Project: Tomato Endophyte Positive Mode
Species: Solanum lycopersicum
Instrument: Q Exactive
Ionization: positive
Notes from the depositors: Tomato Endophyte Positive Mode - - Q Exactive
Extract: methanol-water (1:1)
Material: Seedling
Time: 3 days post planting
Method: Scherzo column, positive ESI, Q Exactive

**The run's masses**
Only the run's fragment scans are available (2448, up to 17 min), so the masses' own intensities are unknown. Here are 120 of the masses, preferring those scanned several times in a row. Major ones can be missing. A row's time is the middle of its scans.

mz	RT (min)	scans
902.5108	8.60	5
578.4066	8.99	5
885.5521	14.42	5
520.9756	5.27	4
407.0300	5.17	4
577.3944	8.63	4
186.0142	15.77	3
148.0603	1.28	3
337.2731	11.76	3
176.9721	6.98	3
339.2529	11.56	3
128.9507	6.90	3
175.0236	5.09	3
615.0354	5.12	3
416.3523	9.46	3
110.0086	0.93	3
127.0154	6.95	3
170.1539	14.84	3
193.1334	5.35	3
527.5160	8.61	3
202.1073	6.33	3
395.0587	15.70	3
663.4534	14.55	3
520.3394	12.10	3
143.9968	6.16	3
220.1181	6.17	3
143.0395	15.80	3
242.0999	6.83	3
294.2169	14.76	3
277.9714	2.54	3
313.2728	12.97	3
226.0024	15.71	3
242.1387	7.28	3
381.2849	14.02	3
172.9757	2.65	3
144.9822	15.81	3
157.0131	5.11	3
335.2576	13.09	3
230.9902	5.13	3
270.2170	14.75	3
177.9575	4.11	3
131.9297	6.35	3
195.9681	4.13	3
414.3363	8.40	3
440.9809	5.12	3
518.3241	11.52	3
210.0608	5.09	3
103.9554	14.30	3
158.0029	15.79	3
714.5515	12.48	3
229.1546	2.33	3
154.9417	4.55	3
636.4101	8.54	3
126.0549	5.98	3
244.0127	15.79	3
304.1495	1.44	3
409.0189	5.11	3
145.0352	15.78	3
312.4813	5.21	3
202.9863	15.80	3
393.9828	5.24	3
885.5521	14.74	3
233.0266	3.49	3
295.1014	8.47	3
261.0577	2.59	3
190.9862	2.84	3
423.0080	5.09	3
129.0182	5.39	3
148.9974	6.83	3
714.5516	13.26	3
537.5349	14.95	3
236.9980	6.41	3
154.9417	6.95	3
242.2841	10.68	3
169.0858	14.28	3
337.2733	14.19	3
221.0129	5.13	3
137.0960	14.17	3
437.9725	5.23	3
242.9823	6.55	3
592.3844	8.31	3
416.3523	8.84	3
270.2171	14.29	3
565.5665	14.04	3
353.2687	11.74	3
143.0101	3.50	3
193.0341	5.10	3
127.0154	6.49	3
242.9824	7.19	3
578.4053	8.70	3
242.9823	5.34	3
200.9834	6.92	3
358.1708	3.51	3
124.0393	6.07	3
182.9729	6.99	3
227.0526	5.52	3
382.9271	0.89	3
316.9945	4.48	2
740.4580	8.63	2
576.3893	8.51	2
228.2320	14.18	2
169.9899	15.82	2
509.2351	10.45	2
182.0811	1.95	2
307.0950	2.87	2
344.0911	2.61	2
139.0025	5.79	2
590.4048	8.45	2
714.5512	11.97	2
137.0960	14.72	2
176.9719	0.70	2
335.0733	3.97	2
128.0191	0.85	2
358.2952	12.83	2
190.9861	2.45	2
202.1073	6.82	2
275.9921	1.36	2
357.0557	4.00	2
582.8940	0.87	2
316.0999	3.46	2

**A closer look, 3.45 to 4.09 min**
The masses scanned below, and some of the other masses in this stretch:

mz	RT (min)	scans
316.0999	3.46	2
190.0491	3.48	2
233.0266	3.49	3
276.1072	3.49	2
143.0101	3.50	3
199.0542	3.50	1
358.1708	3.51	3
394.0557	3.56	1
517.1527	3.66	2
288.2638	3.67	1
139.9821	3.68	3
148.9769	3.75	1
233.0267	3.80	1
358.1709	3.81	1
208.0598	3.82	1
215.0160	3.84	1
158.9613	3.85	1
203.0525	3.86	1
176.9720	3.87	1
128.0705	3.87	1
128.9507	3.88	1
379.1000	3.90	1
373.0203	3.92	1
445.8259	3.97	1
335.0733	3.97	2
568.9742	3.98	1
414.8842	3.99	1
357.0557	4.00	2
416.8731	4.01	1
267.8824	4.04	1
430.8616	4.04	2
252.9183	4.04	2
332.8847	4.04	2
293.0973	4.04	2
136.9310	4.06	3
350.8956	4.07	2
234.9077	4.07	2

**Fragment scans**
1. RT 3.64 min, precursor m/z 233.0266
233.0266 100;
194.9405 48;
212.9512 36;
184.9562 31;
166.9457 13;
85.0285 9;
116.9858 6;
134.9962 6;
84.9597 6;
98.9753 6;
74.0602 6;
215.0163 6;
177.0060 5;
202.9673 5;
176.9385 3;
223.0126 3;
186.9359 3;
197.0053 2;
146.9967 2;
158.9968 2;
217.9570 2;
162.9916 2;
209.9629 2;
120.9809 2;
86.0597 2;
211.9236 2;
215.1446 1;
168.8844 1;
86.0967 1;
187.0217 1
Reads as calcium adduct ion (CaC6H13N2O3S+).

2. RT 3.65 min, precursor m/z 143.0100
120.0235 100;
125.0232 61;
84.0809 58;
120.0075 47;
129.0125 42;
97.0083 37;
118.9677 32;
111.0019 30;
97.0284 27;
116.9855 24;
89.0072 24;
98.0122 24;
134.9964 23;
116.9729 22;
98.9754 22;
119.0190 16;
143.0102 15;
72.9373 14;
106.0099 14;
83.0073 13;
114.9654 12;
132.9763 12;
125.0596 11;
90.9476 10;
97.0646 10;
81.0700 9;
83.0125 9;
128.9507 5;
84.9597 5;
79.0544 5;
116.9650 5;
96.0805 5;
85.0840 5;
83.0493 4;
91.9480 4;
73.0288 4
Formula: undetermined. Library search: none.

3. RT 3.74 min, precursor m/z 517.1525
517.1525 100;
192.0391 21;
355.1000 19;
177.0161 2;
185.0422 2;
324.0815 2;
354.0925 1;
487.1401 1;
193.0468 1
Precursor loses C6H10O5 to 355.1000. [M+Na]+ of C20H30O14; a weak lead is COc1cc(OC2OC(CO)C(O)C(O)C2O)cc(OC)c1OC1OC(CO)C(O)C(O)C1O or something close to it. Likely class: Organooxygen compounds.

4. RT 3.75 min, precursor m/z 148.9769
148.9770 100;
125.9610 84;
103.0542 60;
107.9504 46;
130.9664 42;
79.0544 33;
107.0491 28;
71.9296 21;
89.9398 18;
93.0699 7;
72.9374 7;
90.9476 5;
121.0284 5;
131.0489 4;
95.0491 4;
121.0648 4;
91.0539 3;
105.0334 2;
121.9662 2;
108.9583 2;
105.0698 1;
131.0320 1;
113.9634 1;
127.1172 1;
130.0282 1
Reads as iron adduct ion (FeC2H7NO3+).

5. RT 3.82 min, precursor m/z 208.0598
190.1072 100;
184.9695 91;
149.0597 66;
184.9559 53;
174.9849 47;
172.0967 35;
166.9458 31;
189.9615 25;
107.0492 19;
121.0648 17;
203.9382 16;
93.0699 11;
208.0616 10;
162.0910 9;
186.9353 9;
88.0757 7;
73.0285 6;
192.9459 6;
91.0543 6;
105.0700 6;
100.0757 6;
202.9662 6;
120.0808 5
Low-mass fragments fit 121.0648 C8H9O+, 107.0492 C7H7O+, 93.0699 C7H9+, 88.0757 C4H10NO+, 73.0285 C3H5O2+. Formula: undetermined. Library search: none.

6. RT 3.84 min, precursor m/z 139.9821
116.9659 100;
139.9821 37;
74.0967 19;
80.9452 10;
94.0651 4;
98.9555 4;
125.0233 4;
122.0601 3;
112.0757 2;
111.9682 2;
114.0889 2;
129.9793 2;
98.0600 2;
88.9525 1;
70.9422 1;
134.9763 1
Likely inorganic or metal-containing ion. This scan alone may not settle the call.

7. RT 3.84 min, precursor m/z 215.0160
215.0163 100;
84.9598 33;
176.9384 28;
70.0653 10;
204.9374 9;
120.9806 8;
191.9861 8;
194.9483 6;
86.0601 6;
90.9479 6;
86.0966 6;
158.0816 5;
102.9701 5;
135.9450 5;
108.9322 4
Likely inorganic or metal-containing ion.

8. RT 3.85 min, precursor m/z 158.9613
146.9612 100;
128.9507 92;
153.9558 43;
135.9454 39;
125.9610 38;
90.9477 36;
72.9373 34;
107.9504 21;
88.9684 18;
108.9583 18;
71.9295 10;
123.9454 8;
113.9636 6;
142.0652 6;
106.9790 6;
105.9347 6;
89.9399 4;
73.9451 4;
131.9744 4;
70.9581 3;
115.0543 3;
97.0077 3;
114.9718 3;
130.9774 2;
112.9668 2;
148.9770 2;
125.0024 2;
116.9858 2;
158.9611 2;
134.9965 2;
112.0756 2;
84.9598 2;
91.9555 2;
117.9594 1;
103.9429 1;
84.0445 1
Likely salt cluster ion.

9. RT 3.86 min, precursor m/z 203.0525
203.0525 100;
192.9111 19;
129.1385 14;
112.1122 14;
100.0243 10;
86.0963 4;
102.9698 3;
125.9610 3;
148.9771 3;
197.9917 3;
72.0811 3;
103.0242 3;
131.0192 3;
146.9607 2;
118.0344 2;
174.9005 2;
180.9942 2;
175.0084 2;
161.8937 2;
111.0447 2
Formula: undetermined. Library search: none.

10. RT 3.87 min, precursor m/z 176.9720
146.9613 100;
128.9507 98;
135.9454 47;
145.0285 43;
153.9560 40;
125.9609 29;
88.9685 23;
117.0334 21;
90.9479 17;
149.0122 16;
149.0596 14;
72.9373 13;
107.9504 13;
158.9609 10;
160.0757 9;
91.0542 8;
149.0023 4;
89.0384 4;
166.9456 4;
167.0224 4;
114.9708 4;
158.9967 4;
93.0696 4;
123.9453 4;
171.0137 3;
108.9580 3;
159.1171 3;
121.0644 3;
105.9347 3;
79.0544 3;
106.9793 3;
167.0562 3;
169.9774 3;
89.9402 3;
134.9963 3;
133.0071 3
Reads as iron adduct ion (FeC4H6N2ONa+).

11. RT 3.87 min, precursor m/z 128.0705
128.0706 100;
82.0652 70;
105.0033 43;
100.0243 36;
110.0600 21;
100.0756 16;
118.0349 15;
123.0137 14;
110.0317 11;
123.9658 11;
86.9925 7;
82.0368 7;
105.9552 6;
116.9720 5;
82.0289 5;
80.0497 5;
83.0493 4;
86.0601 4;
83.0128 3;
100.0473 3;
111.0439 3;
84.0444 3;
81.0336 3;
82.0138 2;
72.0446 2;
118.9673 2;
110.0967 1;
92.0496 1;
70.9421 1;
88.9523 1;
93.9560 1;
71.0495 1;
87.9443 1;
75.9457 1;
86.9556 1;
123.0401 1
Precursor loses H2O to 110.0600, CO to 100.0756, CH2O2 to 82.0652. Ion formula C6H10NO2+; adduct and structure open.

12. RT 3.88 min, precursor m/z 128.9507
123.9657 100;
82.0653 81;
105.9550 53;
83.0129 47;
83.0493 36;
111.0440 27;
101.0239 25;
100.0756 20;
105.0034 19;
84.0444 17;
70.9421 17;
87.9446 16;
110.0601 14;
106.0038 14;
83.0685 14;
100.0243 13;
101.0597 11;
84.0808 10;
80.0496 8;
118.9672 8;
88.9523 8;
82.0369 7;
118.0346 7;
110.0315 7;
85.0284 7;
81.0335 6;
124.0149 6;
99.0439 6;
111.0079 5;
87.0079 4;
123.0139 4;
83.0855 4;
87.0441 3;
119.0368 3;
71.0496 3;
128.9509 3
Formula: undetermined. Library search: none.

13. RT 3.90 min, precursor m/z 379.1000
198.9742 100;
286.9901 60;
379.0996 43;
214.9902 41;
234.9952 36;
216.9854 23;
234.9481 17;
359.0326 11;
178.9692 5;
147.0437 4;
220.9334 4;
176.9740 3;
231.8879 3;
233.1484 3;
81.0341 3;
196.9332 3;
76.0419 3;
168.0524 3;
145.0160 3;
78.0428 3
Best ion formula, uncertain: C13H24KO10+. This ion alone may not settle the call. Some main peaks are unassigned, so the spectrum may be mixed.

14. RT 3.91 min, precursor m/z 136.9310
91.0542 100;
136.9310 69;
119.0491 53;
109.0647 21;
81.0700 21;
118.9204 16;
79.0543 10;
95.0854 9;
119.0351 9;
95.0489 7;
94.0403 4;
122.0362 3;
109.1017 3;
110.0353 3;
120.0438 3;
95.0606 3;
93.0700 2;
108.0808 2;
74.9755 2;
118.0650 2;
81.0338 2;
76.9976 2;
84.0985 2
Precursor loses H2O to 118.9204. Formula: undetermined. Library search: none.

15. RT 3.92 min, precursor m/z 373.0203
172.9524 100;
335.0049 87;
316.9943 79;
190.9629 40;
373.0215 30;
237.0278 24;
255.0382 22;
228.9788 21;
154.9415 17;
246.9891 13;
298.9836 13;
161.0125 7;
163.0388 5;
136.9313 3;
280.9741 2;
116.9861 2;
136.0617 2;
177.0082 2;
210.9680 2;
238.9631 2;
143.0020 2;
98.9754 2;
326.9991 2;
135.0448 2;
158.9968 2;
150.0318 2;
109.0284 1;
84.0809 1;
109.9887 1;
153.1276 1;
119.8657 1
Tentative formulas, best first: C12H16NaO8P2+, score 0.09. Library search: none.

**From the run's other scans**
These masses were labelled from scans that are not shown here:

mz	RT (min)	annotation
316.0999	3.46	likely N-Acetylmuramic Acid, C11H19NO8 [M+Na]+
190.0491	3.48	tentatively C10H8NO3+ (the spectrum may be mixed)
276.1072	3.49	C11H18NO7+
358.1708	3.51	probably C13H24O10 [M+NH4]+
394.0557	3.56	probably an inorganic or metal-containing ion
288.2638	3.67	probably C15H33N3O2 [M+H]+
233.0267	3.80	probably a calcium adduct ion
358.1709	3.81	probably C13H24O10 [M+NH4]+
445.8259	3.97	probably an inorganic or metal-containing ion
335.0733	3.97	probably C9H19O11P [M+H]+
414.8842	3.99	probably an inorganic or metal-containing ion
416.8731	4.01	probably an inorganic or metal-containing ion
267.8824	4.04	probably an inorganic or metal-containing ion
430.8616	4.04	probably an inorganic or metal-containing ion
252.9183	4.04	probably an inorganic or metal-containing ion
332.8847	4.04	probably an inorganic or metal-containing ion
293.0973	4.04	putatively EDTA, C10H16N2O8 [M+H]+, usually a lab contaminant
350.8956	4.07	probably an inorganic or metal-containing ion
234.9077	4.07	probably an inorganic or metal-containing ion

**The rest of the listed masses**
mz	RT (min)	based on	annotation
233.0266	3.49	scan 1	probably a calcium adduct ion
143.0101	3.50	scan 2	unknown
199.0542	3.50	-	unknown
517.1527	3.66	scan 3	tentatively COc1cc(OC2OC(CO)C(O)C(O)C2O)cc(OC)c1OC1OC(CO)C(O)C(O)C1O or an isomer, C20H30O14 [M+Na]+
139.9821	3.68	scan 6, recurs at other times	probably an inorganic or metal-containing ion (perhaps background, or a peak's tail)
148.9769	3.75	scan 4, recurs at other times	probably an iron adduct ion (perhaps background, or a peak's tail)
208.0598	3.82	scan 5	unknown
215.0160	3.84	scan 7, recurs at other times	probably an inorganic or metal-containing ion (perhaps background, or a peak's tail)
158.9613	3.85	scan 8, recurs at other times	probably a salt cluster ion (perhaps background, or a peak's tail)
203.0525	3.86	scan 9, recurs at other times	unknown (perhaps background, or a peak's tail)
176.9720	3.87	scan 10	probably an iron adduct ion
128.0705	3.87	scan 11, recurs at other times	probably C6H10NO2+ (perhaps background, or a peak's tail)
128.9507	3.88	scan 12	unknown
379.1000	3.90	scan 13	tentatively C13H24KO10+ (the spectrum may be mixed)
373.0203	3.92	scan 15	unknown
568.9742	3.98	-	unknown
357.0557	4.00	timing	probably [M+Na]+ of the molecule that gives 335.0733 (C9H19O11P)
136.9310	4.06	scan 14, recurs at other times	unknown (perhaps background, or a peak's tail)

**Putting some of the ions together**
- At 3.97 min, 2 masses probably come from one molecule, C9H19O11P: 335.0733 [M+H]+ and 357.0557 [M+Na]+.